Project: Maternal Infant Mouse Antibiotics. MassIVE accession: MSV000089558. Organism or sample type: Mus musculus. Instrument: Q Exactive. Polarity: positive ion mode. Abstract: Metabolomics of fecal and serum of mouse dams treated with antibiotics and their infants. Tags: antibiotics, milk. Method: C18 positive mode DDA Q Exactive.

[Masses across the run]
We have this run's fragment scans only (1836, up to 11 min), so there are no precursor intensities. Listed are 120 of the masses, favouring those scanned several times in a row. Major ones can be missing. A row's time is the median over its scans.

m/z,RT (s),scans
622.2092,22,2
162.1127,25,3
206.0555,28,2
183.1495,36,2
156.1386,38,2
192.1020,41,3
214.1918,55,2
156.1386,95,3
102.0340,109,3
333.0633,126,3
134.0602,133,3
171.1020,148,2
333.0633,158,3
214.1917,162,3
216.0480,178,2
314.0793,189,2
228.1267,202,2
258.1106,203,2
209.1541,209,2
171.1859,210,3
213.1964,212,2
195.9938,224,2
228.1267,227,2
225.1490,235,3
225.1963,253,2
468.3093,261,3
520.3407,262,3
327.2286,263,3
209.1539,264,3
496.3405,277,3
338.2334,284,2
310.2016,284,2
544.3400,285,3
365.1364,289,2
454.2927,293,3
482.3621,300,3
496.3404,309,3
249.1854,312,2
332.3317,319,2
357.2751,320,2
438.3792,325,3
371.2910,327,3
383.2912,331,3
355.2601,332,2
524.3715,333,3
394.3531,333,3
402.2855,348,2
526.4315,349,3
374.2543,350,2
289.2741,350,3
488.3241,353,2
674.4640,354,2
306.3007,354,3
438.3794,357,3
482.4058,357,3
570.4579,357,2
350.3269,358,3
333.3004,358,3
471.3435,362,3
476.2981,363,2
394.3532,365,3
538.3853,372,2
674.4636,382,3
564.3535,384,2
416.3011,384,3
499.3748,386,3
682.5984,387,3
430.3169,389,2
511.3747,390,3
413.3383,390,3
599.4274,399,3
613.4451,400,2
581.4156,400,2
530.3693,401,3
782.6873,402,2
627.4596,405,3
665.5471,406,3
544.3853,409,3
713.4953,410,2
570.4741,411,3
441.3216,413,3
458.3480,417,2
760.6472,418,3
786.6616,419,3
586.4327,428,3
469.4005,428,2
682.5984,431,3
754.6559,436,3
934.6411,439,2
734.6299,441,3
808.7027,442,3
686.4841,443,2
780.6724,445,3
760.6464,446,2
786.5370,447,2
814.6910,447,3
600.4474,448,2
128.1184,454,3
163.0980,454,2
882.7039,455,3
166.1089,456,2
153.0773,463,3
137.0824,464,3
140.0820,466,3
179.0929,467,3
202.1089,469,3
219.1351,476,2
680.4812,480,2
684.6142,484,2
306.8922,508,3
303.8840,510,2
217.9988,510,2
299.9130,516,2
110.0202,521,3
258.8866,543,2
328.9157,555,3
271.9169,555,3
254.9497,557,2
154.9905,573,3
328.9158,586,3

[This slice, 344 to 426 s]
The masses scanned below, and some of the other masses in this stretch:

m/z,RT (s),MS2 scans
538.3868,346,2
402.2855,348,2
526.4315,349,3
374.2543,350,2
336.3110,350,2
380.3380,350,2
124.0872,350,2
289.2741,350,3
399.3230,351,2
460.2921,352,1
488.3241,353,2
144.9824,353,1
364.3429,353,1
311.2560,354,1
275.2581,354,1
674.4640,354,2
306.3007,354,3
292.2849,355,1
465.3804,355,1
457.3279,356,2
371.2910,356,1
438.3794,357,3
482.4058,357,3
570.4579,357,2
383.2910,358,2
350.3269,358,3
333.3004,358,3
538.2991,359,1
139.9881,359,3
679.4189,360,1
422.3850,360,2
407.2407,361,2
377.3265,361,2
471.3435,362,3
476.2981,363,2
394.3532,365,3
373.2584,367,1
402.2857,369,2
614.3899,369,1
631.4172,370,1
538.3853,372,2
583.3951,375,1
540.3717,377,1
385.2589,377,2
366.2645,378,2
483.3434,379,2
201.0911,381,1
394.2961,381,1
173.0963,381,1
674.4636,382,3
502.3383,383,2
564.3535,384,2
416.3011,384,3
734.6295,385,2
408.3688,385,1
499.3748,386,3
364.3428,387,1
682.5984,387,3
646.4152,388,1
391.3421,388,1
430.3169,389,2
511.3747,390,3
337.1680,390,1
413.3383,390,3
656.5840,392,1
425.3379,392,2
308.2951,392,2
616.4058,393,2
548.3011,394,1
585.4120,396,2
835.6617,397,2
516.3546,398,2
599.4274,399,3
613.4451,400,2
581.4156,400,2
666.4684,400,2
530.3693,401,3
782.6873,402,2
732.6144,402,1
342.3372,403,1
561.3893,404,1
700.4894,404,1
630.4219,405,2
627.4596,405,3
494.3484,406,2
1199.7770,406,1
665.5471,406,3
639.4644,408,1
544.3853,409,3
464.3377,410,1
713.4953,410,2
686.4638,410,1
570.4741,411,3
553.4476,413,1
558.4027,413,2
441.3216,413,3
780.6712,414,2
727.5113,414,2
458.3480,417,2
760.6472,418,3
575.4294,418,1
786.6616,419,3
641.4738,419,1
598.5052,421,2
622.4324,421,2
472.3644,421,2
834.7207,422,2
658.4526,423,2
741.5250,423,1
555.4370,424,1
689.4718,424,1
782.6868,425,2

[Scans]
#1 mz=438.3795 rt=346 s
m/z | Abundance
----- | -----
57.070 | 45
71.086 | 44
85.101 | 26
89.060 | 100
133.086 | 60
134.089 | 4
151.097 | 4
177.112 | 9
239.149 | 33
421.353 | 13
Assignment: C23H52NO6+; most likely C23H48O6 as [M+NH4]+. No structure assigned. (p = 0.99). Likely class: Organooxygen compounds.
Peak formulas, by exact mass: 57.070 C4H9+ | 71.086 C5H11+ | 85.101 C6H13+ | 151.097 C6H15O4+ | 239.149 C10H23O6+ | 421.353 C23H49O6+ (NH3 lost)

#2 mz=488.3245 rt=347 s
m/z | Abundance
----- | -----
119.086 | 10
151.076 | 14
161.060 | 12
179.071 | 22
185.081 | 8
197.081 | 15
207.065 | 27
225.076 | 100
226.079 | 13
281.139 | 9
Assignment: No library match. Formula: undetermined. Small ions: 151.076 C9H11O2+, 119.086 C9H11+.

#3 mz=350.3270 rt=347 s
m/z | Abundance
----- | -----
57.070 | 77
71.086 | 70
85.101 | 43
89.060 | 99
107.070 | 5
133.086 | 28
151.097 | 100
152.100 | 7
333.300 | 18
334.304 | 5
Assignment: [M+NH4]+ of C19H40O4; a weak lead is 2-[2-(2-tridecoxyethoxy)ethoxy]ethanol, CCCCCCCCCCCCCOCCOCCOCCO or something close to it. (p = 0.59). Likely class: Organooxygen compounds.
Peak formulas, by exact mass: 57.070 C4H9+ | 71.086 C5H11+ | 85.101 C6H13+ | 107.070 C4H11O3+ | 151.097 C6H15O4+ | 333.300 C19H41O4+ (NH3 lost)

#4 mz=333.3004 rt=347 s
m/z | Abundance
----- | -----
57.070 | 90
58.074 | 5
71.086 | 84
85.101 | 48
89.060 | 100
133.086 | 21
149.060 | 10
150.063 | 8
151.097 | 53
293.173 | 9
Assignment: Appears at about the same time as scan 3, and together they fit one molecule, C19H40O4, as [M+NH4]+ there and [M+H]+ here. [M+H]+ of C19H40O4; a weak lead is 2-[2-(2-tridecoxyethoxy)ethoxy]ethanol, CCCCCCCCCCCCCOCCOCCOCCO or something close to it. (p = 0.65). Likely class: Organooxygen compounds.
Peak formulas, by exact mass: 57.070 C4H9+ | 71.086 C5H11+ | 85.101 C6H13+ | 151.097 C6H15O4+

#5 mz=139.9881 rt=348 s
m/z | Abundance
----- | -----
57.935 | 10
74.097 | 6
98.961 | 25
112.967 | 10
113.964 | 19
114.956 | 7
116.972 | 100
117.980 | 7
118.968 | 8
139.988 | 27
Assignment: Likely inorganic or metal-containing ion. (p = 0.80)

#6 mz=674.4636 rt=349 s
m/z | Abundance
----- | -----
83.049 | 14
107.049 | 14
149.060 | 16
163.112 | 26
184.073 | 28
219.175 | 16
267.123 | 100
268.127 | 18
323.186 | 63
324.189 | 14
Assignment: [M+NH4]+ of C39H60O8; best candidate, uncertain: CC(C)(C)c1cc(CCC(=O)OCC(CO)(CO)COC(=O)CCc2cc(C(C)(C)C)c(O)c(C(C)(C)C)c2)cc(C(C)(C)C)c1O. (p = 0.68). Likely class: Benzene and substituted derivatives.
Peak formulas, by exact mass: 83.049 C5H7O+ | 107.049 C7H7O+ | 149.060 C9H9O2+ | 163.112 C11H15O+ | 219.175 C15H23O+ | 267.123 C14H19O5+ | 323.186 C18H27O5+
Candidates for C39H60O8 [M+NH4]+, with the chance of each: CC(C)(C)c1cc(CCC(=O)OCC(CO)(CO)COC(=O)CCc2cc(C(C)(C)C)c(O)c(C(C)(C)C)c2)cc(C(C)(C)C)c1O 68% | other 32%

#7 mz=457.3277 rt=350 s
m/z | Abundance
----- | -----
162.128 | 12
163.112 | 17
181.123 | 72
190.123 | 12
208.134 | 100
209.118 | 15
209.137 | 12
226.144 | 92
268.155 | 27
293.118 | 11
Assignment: Ion formula probably C24H45N2O6+. (p = 0.62).
Peak formulas, by exact mass: 162.128 C11H16N+ | 163.112 C11H15O+ | 181.123 C11H17O2+ | 190.123 C12H16NO+ | 208.134 C12H18NO2+ | 209.118 C12H17O3+ | 226.144 C12H20NO3+ | 268.155 C14H22NO4+

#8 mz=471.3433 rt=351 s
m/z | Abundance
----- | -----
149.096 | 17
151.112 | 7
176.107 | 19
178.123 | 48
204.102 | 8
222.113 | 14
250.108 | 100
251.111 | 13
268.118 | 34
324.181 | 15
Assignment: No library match. Candidate ion formulas, none certain: C25H47N2O6+ 0.21. Small ions: 151.112 C10H15O+, 149.096 C10H13O+.

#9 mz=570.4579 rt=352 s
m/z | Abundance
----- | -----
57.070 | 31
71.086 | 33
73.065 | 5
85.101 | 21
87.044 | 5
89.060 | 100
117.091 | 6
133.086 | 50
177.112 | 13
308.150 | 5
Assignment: [M+NH4]+ of C29H60O9; a weak lead is CCCCCCCCCCCCCOCCOCCOCCOCCOCCOCCOCCOCCO or something close to it. (p = 0.52). Likely class: Organooxygen compounds.
Peak formulas, by exact mass: 57.070 C4H9+ | 71.086 C5H11+ | 73.065 C4H9O+ | 85.101 C6H13+ | 87.044 C4H7O2+ | 89.060 C4H9O2+ | 117.091 C6H13O2+ | 133.086 C6H13O3+ | 177.112 C8H17O4+
Candidates for C29H60O9 [M+NH4]+, with the chance of each: CCCCCCCCCCCCCOCCOCCOCCOCCOCCOCCOCCOCCO 41% | CC(C)CCCCCCCCCCOCCOCCOCCOCCOCCOCCOCCOCCO 10% | other 49%

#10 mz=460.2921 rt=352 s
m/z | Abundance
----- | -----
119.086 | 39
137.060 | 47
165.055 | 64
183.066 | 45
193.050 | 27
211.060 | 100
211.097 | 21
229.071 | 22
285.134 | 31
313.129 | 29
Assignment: Ion formula probably C23H42NO8+. This spectrum alone may not be enough to confirm it. (p = 0.61).
Peak formulas, by exact mass: 119.086 C9H11+ | 137.060 C8H9O2+ | 165.055 C9H9O3+ | 183.066 C9H11O4+ | 193.050 C10H9O4+ | 211.060 C10H11O5+ | 211.097 C11H15O4+ | 229.071 C10H13O6+ | 285.134 C14H21O6+

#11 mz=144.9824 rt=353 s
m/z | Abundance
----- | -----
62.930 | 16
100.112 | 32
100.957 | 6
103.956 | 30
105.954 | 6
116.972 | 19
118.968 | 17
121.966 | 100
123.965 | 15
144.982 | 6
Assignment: Likely inorganic or metal-containing ion. (p = 0.80)

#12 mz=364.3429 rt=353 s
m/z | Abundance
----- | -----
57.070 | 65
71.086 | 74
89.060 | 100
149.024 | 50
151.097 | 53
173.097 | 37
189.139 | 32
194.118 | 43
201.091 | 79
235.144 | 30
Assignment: [M+NH4]+ of C20H42O4; a weak lead is 2-[2-(2-tetradecoxyethoxy)ethoxy]ethanol, CCCCCCCCCCCCCCOCCOCCOCCO or something close to it. (p = 0.51).
Peak formulas, by exact mass: 57.070 C4H9+ | 71.086 C5H11+ | 151.097 C6H15O4+
Candidates for C20H42O4 [M+NH4]+, with the chance of each: 2-[2-(2-tetradecoxyethoxy)ethoxy]ethanol, CCCCCCCCCCCCCCOCCOCCOCCO 40% | other 60%

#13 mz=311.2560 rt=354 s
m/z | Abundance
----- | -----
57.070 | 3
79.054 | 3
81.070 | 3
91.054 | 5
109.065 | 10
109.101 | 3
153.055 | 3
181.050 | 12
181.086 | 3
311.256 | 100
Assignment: Composition C17H36NaO3+; not identified further. Another ion of the same compound would help confirm this.

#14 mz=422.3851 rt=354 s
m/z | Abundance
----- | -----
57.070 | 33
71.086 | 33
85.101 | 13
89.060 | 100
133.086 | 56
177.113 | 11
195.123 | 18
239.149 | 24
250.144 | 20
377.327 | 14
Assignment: [M+NH4]+ of C23H48O5; a weak lead is 2-[2-[2-(2-pentadecoxyethoxy)ethoxy]ethoxy]ethanol, CCCCCCCCCCCCCCCOCCOCCOCCOCCO or something close to it. (p = 0.57). Likely class: Organooxygen compounds.
Peak formulas, by exact mass: 57.070 C4H9+ | 71.086 C5H11+ | 85.101 C6H13+ | 195.123 C8H19O5+ | 377.327 C21H45O5+ (C2H7N lost)

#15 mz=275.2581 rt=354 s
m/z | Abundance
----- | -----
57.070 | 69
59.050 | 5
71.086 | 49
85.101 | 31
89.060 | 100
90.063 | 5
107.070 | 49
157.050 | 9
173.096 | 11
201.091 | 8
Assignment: Composition C16H35O3+; not identified further. (p = 1.00). Likely class: Organooxygen compounds.
Peak formulas, by exact mass: 57.070 C4H9+ | 59.050 C3H7O+ | 71.086 C5H11+ | 85.101 C6H13+ | 107.070 C4H11O3+

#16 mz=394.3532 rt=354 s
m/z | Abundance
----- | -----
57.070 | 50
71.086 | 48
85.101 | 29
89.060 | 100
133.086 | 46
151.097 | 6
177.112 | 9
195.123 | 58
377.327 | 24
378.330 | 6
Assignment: C21H48NO5+; most likely C21H44O5 as [M+NH4]+. No structure assigned. (p = 0.99). Likely class: Organooxygen compounds.
Peak formulas, by exact mass: 57.070 C4H9+ | 71.086 C5H11+ | 85.101 C6H13+ | 151.097 C6H15O4+ | 195.123 C8H19O5+ | 377.327 C21H45O5+ (NH3 lost)

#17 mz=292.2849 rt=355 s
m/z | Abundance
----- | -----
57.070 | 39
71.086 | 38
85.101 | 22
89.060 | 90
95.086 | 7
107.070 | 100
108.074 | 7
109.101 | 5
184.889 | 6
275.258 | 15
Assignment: [M+NH4]+ of C16H34O3; probably 2-(2-dodecoxyethoxy)ethanol, CCCCCCCCCCCCOCCOCCO or a near isomer. (p = 0.73). Likely class: Organooxygen compounds.
Peak formulas, by exact mass: 57.070 C4H9+ | 71.086 C5H11+ | 85.101 C6H13+ | 95.086 C7H11+ | 107.070 C4H11O3+ | 109.101 C8H13+ | 275.258 C16H35O3+ (NH3 lost)

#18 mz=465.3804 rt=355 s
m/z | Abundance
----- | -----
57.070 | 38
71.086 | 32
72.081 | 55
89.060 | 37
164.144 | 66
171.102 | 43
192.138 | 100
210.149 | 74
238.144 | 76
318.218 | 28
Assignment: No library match. Formula: undetermined. Small ions: 171.102 C9H15O3+, 164.144 C11H18N+, 89.060 C4H9O2+, 72.081 C4H10N+, 71.086 C5H11+, 57.070 C4H9+.

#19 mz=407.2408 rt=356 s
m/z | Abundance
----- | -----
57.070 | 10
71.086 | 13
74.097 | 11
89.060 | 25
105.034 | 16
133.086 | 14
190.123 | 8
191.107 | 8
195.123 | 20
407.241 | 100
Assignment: Ion formula probably C21H36NaO6+. Another ion of the same compound would help confirm this. (p = 0.80).
Peak formulas, by exact mass: 57.070 C4H9+ | 71.086 C5H11+ | 105.034 C7H5O+ | 191.107 C12H15O2+ | 195.123 C8H19O5+ | 407.241 precursor

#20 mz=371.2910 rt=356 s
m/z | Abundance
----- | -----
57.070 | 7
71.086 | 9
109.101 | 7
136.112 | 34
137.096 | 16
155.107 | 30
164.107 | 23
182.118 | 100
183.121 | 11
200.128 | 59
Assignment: C20H39N2O4+; most likely C20H35NO4 as [M+NH4]+. No structure assigned. (p = 0.99). Likely class: Fatty Acyls.
Peak formulas, by exact mass: 57.070 C4H9+ | 71.086 C5H11+ | 109.101 C8H13+ | 136.112 C9H14N+ | 137.096 C9H13O+ | 155.107 C9H15O2+ | 164.107 C10H14NO+ | 182.118 C10H16NO2+ | 200.128 C10H18NO3+

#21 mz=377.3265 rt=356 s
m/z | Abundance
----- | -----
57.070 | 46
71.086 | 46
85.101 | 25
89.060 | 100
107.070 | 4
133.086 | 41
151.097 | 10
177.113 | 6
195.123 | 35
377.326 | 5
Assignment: Appears at about the same time as scan 16, and together they fit one molecule, C21H44O5, as [M+NH4]+ there and [M+H]+ here. [M+H]+ of C21H44O5; a weak lead is 2-[2-[2-(2-tridecoxyethoxy)ethoxy]ethoxy]ethanol, CCCCCCCCCCCCCOCCOCCOCCOCCO or something close to it. (p = 0.58). Likely class: Organooxygen compounds.
Peak formulas, by exact mass: 57.070 C4H9+ | 71.086 C5H11+ | 85.101 C6H13+ | 107.070 C4H11O3+ | 151.097 C6H15O4+ | 195.123 C8H19O5+ | 377.326 precursor

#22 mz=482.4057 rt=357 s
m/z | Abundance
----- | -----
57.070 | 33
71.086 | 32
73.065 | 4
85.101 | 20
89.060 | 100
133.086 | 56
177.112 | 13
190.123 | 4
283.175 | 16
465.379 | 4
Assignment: C25H56NO7+; most likely C25H52O7 as [M+NH4]+. No structure assigned. (p = 1.00). Likely class: Organooxygen compounds.
Peak formulas, by exact mass: 57.070 C4H9+ | 71.086 C5H11+ | 85.101 C6H13+ | 283.175 C12H27O7+ | 465.379 C25H53O7+ (NH3 lost)

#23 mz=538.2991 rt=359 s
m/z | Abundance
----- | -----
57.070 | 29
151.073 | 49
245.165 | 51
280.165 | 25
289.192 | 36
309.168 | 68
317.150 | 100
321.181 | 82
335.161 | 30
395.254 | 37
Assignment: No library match. Formula: undetermined. Small ions: 57.070 C4H9+.

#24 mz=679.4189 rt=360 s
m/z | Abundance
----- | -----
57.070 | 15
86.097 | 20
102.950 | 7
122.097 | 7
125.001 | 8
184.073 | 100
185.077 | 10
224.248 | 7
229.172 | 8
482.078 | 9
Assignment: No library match. Formula: undetermined. Small ions: 122.097 C8H12N+, 86.097 C5H12N+, 57.070 C4H9+.

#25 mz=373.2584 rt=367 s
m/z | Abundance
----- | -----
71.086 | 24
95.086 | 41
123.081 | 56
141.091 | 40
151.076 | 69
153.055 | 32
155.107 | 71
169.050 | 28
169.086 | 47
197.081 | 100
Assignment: C20H37O6+; most likely C20H36O6 as [M+H]+. No structure assigned. (p = 0.97).
Peak formulas, by exact mass: 71.086 C5H11+ | 95.086 C7H11+ | 123.081 C8H11O+ | 141.091 C8H13O2+ | 151.076 C9H11O2+ | 153.055 C8H9O3+ | 155.107 C9H15O2+ | 169.050 C8H9O4+ | 169.086 C9H13O3+ | 197.081 C10H13O4+

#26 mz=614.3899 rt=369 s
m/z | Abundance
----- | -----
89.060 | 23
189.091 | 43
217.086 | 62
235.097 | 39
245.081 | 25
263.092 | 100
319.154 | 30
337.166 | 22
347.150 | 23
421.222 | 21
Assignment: C32H56NO10+; most likely C32H52O10 as [M+NH4]+. No structure assigned. A better scan would help confirm this. (p = 0.72).
Peak formulas, by exact mass: 89.060 C4H9O2+ | 189.091 C12H13O2+ | 217.086 C13H13O3+ | 235.097 C13H15O4+ | 245.081 C14H13O4+ | 263.092 C14H15O5+ | 319.154 C18H23O5+ | 337.166 C18H25O6+

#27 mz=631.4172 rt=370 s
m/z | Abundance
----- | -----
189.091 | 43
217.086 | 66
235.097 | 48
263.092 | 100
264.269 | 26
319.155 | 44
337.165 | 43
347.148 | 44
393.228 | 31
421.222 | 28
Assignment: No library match. Formula: undetermined.

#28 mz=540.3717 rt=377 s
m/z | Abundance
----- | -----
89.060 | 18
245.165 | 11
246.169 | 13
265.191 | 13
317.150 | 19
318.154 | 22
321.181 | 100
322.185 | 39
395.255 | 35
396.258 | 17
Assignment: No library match. Formula: undetermined. Small ions: 89.060 C4H9O2+.

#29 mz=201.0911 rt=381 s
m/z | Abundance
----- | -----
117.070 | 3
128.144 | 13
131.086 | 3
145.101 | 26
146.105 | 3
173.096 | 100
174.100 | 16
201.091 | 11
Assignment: Composition C13H13O2+; not identified further. (p = 0.99).
Peak formulas, by exact mass: 145.101 C11H13+ (C2O2 lost) | 173.096 C12H13O+ (CO lost) | 201.091 precursor
Candidates, with the chance of each: 2-(1-oxo-3,4-dihydro-2H-naphthalen-2-yl)propanoic acid, CC(C(=O)O)C1CCc2ccccc2C1=O as [M+H-H2O]+ 7% | 6,7,8,9-tetrahydrodibenzofuran-2-carbaldehyde, O=Cc1ccc2oc3c(c2c1)CCCC3 as [M+H]+ 5% | other 88%

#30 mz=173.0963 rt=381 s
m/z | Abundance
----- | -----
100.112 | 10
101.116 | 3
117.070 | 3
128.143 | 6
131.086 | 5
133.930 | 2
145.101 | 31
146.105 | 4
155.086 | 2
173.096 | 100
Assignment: Composition C12H13O+; not identified further. (p = 0.98).
Peak formulas, by exact mass: 117.070 C9H9+ (C3H4O lost) | 131.086 C10H11+ (C2H2O lost) | 145.101 C11H13+ (CO lost) | 155.086 C12H11+ (H2O lost) | 173.096 precursor
Candidates, with the chance of each: Ligustilide, CCCC=C1OC(=O)C2=C1CCC=C2 as [M+H-H2O]+ 7% | 2-methyltricyclo[6.3.0.03,6]undeca-1,3(6),7-trien-4-one, Cc1c2c(cc3c1C(=O)C3)CCC2 as [M+H]+ 5% | 3,5,6,7-tetrahydro-s-indacen-1-ol, OC1=CCc2cc3c(cc21)CCC3 as [M+H]+ 4% | other 84%

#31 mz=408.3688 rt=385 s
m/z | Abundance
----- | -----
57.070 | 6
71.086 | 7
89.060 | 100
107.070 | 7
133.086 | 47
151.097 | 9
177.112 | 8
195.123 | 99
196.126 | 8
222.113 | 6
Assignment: [M+NH4]+ of C22H46O5; a weak lead is 2-[2-[2-(2-tetradecoxyethoxy)ethoxy]ethoxy]ethanol, CCCCCCCCCCCCCCOCCOCCOCCOCCO or something close to it. (p = 0.63). Likely class: Organooxygen compounds.
Peak formulas, by exact mass: 57.070 C4H9+ | 71.086 C5H11+ | 107.070 C4H11O3+ | 151.097 C6H15O4+ | 195.123 C8H19O5+

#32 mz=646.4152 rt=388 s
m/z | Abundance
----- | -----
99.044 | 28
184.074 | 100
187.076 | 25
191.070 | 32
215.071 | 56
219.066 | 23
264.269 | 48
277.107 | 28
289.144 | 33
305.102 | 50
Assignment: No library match. Formula: undetermined. Small ions: 99.044 C5H7O2+.

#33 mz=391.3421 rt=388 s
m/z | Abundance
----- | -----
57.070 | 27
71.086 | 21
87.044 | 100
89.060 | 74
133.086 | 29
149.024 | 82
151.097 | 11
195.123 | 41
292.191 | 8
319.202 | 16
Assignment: Elutes with scan 31, and the two masses fit one molecule, C22H46O5, as [M+NH4]+ there and [M+H]+ here. The ion is then C22H47O5+.
Peak formulas, by exact mass: 57.070 C4H9+ | 71.086 C5H11+ | 87.044 C4H7O2+ | 151.097 C6H15O4+ | 195.123 C8H19O5+
Candidates for C22H46O5 [M+H]+, with the chance of each: 2-[2-[2-(2-tetradecoxyethoxy)ethoxy]ethoxy]ethanol, CCCCCCCCCCCCCCOCCOCCOCCOCCO 46% | other 54%

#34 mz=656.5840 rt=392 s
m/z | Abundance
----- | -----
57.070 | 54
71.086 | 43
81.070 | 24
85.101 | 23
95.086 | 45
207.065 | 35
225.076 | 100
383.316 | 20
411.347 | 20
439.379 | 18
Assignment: Composition C39H78NO6+; not identified further. (p = 1.00). Likely class: Glycerolipids.
Peak formulas, by exact mass: 57.070 C4H9+ | 71.086 C5H11+ | 81.070 C6H9+ | 85.101 C6H13+ | 95.086 C7H11+ | 383.316 C23H43O4+ | 411.347 C25H47O4+ | 439.379 C27H51O4+

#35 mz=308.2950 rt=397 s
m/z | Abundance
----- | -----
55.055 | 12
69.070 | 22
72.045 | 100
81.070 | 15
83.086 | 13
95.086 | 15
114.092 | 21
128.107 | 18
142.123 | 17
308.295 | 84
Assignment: Composition C20H38NO+; not identified further. (p = 1.00). Likely class: Fatty Acyls.
Peak formulas, by exact mass: 55.055 C4H7+ | 69.070 C5H9+ | 72.045 C3H6NO+ | 81.070 C6H9+ | 83.086 C6H11+ | 95.086 C7H11+ | 114.092 C6H12NO+ | 128.107 C7H14NO+ | 142.123 C8H16NO+ | 308.295 precursor

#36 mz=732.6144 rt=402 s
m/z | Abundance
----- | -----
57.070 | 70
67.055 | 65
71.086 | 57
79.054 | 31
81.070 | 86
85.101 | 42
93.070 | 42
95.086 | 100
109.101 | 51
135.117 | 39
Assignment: The ion is best explained as C45H82NO6+.
Peak formulas, by exact mass: 57.070 C4H9+ | 67.055 C5H7+ | 71.086 C5H11+ | 79.054 C6H7+ | 81.070 C6H9+ | 85.101 C6H13+ | 93.070 C7H9+ | 95.086 C7H11+ | 109.101 C8H13+ | 135.117 C10H15+

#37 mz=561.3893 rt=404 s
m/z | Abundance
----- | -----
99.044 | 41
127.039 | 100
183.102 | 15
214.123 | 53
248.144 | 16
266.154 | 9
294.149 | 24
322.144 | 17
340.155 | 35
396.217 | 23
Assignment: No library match. Formula: undetermined. Small ions: 127.039 C6H7O3+, 99.044 C5H7O2+.

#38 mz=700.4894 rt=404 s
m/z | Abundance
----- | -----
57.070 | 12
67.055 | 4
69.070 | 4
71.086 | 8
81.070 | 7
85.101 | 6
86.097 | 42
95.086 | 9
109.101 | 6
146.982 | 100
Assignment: [M+Na]+ of PC 28:0, C36H72NO8P. (p = 0.93).
Peak formulas, by exact mass: 57.070 C4H9+ | 67.055 C5H7+ | 71.086 C5H11+ | 81.070 C6H9+ | 85.101 C6H13+ | 86.097 C5H12N+ | 95.086 C7H11+ | 109.101 C8H13+ | 146.982 C2H5NaO4P+

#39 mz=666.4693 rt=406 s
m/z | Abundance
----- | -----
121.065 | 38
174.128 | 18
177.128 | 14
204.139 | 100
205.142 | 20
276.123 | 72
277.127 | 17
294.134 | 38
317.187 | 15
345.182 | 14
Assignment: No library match. Candidate ion formulas, none certain: C36H64N3O8+ 0.85. Under C36H64N3O8+: fragment formulas: 345.182 C19H25N2O4+, 317.187 C18H25N2O3+, 294.134 C15H20NO5+, 276.123 C15H18NO4+, 204.139 C13H18NO+, 177.128 C12H17O+, 174.128 C12H16N+, 121.065 C8H9O+.

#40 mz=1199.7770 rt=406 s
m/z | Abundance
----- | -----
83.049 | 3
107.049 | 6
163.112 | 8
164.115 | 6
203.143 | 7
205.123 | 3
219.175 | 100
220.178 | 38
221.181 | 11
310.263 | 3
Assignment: Best structure, with high confidence: Antioxidant 1010, CC(C)(C)c1cc(CCC(=O)OCC(COC(=O)CCc2cc(C(C)(C)C)c(O)c(C(C)(C)C)c2)(COC(=O)CCc2cc(C(C)(C)C)c(O)c(C(C)(C)C)c2)COC(=O)CCc2cc(C(C)(C)C)c(O)c(C(C)(C)C)c2)cc(C(C)(C)C)c1O (C73H108O12, [M+Na]+). (p = 0.91).
Peak formulas, by exact mass: 107.049 C7H7O+ hydroxybenzyl | 163.112 C11H15O+ | 203.143 C14H19O+ | 219.175 C15H23O+
Candidates for C73H108O12 [M+Na]+, with the chance of each: Antioxidant 1010, CC(C)(C)c1cc(CCC(=O)OCC(COC(=O)CCc2cc(C(C)(C)C)c(O)c(C(C)(C)C)c2)(COC(=O)CCc2cc(C(C)(C)C)c(O)c(C(C)(C)C)c2)COC(=O)CCc2cc(C(C)(C)C)c(O)c(C(C)(C)C)c2)cc(C(C)(C)C)c1O 91% | other 9%

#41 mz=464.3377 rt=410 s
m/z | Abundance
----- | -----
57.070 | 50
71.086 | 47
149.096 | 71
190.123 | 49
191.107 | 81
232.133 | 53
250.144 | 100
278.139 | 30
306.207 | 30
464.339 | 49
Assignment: Ion formula probably C27H46NO5+. (p = 0.81).
Peak formulas, by exact mass: 57.070 C4H9+ | 71.086 C5H11+ | 149.096 C10H13O+ | 190.123 C12H16NO+ | 191.107 C12H15O2+ | 232.133 C14H18NO2+ | 250.144 C14H20NO3+ | 278.139 C15H20NO4+ | 306.207 C18H28NO3+ | 464.339 precursor

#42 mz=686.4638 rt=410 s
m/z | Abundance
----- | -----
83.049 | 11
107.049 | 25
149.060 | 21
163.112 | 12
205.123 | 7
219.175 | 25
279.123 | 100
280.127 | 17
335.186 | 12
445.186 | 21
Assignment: C40H64NO8+; most likely C40H60O8 as [M+NH4]+. No structure assigned. (p = 0.94). Likely class: Benzene and substituted derivatives.
Peak formulas, by exact mass: 83.049 C5H7O+ | 107.049 C7H7O+ | 149.060 C9H9O2+ | 163.112 C11H15O+ | 205.123 C13H17O2+ | 219.175 C15H23O+ | 279.123 C15H19O5+ | 335.186 C19H27O5+ | 445.186 C24H29O8+
Candidates for C40H60O8 [M+NH4]+, with the chance of each: CC(C)(C)c1cc(CCC(=O)OCC2(COC(=O)CCc3cc(C(C)(C)C)c(O)c(C(C)(C)C)c3)COCOC2)cc(C(C)(C)C)c1O (in silico) 19% | CC(COC=O)(COC(=O)CCc1cc(C(C)(C)C)c(O)c(C(C)(C)C)c1)COC(=O)CCc1cc(C(C)(C)C)c(O)c(C(C)(C)C)c1 5% | other 76%

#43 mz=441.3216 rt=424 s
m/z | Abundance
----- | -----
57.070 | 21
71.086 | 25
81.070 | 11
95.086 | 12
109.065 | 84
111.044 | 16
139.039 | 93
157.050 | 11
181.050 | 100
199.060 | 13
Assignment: Composition C25H45O6+; not identified further. Another ion of the same compound would help confirm this. (p = 0.91).
Peak formulas, by exact mass: 57.070 C4H9+ | 71.086 C5H11+ | 81.070 C6H9+ | 95.086 C7H11+ | 109.065 C7H9O+ | 111.044 C6H7O2+ | 139.039 C7H7O3+ | 157.050 C7H9O4+ | 181.050 C9H9O4+ | 199.060 C9H11O5+

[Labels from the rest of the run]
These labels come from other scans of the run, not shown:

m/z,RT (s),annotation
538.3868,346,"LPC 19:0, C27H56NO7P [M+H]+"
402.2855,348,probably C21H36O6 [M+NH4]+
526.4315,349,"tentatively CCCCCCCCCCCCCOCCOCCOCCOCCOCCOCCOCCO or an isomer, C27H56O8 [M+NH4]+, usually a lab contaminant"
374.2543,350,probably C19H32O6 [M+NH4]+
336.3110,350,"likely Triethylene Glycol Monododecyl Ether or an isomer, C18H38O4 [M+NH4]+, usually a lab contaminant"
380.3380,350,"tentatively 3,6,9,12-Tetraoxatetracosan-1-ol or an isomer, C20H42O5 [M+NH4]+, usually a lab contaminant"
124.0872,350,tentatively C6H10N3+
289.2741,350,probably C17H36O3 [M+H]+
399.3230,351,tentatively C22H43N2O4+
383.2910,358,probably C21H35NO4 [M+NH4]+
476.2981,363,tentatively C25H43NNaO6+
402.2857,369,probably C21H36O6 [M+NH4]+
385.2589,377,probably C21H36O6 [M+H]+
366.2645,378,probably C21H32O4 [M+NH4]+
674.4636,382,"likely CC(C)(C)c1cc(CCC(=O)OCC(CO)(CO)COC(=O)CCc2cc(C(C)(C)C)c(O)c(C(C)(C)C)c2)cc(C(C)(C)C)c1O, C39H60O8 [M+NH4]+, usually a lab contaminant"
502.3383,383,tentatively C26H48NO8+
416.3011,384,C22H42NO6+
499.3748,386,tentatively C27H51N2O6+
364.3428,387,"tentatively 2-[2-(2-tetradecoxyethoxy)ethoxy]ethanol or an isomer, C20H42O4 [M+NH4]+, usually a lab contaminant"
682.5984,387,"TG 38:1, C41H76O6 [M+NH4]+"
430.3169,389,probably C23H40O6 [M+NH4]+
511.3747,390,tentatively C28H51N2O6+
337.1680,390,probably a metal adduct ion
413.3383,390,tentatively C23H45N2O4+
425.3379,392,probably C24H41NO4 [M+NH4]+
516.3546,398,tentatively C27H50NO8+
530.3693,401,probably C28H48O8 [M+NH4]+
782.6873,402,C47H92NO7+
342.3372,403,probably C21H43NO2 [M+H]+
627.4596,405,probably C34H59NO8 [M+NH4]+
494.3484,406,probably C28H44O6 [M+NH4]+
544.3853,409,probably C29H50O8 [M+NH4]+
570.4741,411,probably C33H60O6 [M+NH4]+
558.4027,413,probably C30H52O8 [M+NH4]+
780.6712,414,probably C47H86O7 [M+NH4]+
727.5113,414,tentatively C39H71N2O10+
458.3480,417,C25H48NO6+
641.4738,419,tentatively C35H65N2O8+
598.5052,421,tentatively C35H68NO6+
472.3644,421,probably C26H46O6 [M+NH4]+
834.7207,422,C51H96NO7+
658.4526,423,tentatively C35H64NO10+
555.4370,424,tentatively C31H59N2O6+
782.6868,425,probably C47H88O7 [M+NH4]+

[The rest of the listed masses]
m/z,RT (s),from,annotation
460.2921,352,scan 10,tentatively C23H42NO8+
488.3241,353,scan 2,no label
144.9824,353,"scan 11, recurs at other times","probably an inorganic or metal-containing ion (perhaps background, or a peak's tail)"
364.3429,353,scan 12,"tentatively 2-[2-(2-tetradecoxyethoxy)ethoxy]ethanol or an isomer, C20H42O4 [M+NH4]+, usually a lab contaminant"
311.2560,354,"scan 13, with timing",probably [M+Na]+ of the molecule that gives 289.2741 (C17H36O3)
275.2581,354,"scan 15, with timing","probably [M+H]+ of the molecule that gives 292.2849 (likely 2-(2-dodecoxyethoxy)ethanol or an isomer), usually a lab contaminant"
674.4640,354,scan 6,"tentatively CC(C)(C)c1cc(CCC(=O)OCC(CO)(CO)COC(=O)CCc2cc(C(C)(C)C)c(O)c(C(C)(C)C)c2)cc(C(C)(C)C)c1O, C39H60O8 [M+NH4]+, usually a lab contaminant"
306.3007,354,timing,probably [M+NH4]+ of the molecule that gives 289.2741 (C17H36O3)
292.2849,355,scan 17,"likely 2-(2-dodecoxyethoxy)ethanol or an isomer, C16H34O3 [M+NH4]+, usually a lab contaminant"
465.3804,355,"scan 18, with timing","probably [M+H]+ of the molecule that gives 482.4058 (C25H52O7), in a PEG-type series, so probably a contaminant"
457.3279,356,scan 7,tentatively C24H45N2O6+
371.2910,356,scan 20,probably C20H35NO4 [M+NH4]+
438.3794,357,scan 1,"probably C23H48O6 [M+NH4]+, in a PEG-type series, so probably a contaminant"
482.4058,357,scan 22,"probably C25H52O7 [M+NH4]+, in a PEG-type series, so probably a contaminant"
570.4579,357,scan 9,"tentatively CCCCCCCCCCCCCOCCOCCOCCOCCOCCOCCOCCOCCO or an isomer, C29H60O9 [M+NH4]+, usually a lab contaminant"
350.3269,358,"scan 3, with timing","probably [M+NH4]+ of the molecule that gives 333.3004 (tentatively 2-[2-(2-tridecoxyethoxy)ethoxy]ethanol or an isomer), usually a lab contaminant"
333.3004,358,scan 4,"tentatively 2-[2-(2-tridecoxyethoxy)ethoxy]ethanol or an isomer, C19H40O4 [M+H]+, usually a lab contaminant"
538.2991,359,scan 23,no label
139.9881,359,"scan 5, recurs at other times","probably an inorganic or metal-containing ion (perhaps background, or a peak's tail)"
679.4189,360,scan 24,no label
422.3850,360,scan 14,"tentatively 2-[2-[2-(2-pentadecoxyethoxy)ethoxy]ethoxy]ethanol or an isomer, C23H48O5 [M+NH4]+, usually a lab contaminant"
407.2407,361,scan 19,tentatively C21H36NaO6+
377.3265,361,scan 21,"tentatively 2-[2-[2-(2-tridecoxyethoxy)ethoxy]ethoxy]ethanol or an isomer, C21H44O5 [M+H]+, usually a lab contaminant"
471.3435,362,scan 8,no label
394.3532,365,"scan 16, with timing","probably [M+NH4]+ of the molecule that gives 377.3265 (C21H44O5), usually a lab contaminant"
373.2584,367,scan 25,probably C20H36O6 [M+H]+
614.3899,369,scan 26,probably C32H52O10 [M+NH4]+
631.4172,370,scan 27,no label
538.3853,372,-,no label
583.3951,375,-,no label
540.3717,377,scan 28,no label
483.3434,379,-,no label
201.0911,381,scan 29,C13H13O2+
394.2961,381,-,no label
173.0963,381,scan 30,C12H13O+
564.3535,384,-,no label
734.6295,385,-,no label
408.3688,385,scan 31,"tentatively 2-[2-[2-(2-tetradecoxyethoxy)ethoxy]ethoxy]ethanol or an isomer, C22H46O5 [M+NH4]+, usually a lab contaminant"
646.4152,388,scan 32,no label
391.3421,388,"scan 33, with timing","probably [M+H]+ of the molecule that gives 408.3688 (C22H46O5), usually a lab contaminant"
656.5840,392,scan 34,C39H78NO6+
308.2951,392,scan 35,C20H38NO+
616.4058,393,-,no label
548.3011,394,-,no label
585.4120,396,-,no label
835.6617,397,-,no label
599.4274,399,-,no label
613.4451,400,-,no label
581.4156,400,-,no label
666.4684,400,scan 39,no label
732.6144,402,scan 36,C45H82NO6+
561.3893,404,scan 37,no label
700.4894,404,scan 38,"PC 28:0, C36H72NO8P [M+Na]+"
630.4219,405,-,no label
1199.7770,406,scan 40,"Antioxidant 1010, C73H108O12 [M+Na]+, usually a lab contaminant"
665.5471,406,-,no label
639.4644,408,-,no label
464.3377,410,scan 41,tentatively C27H46NO5+
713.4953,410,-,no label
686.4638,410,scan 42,probably C40H60O8 [M+NH4]+
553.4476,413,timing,probably [M+H]+ of the molecule that gives 570.4741 (C33H60O6)
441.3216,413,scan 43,probably C25H45O6+
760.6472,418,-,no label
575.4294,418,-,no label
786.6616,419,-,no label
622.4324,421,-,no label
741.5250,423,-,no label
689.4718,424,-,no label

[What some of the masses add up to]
- At 350 s, 3 masses probably come from one molecule, C17H36O3: 289.2741 [M+H]+, 311.2560 [M+Na]+ and 306.3007 [M+NH4]+.
- At 355 s, 2 masses probably come from one molecule, likely 2-(2-dodecoxyethoxy)ethanol or an isomer (C16H34O3), usually a lab contaminant: 292.2849 [M+NH4]+ and 275.2581 [M+H]+.
- At 357 s, 2 masses probably come from one molecule, C25H52O7, in a PEG-type series, so probably a contaminant: 482.4058 [M+NH4]+ and 465.3804 [M+H]+.
- At 358 s, 2 masses probably come from one molecule, tentatively 2-[2-(2-tridecoxyethoxy)ethoxy]ethanol or an isomer (C19H40O4), usually a lab contaminant: 333.3004 [M+H]+ and 350.3269 [M+NH4]+.
- At 361 s, 2 masses probably come from one molecule, tentatively 2-[2-[2-(2-tridecoxyethoxy)ethoxy]ethoxy]ethanol or an isomer (C21H44O5), usually a lab contaminant: 377.3265 [M+H]+ and 394.3532 [M+NH4]+.
- At 385 s, 2 masses probably come from one molecule, tentatively 2-[2-[2-(2-tetradecoxyethoxy)ethoxy]ethoxy]ethanol or an isomer (C22H46O5), usually a lab contaminant: 408.3688 [M+NH4]+ and 391.3421 [M+H]+.
- At 411 s, 2 masses probably come from one molecule, C33H60O6: 570.4741 [M+NH4]+ and 553.4476 [M+H]+.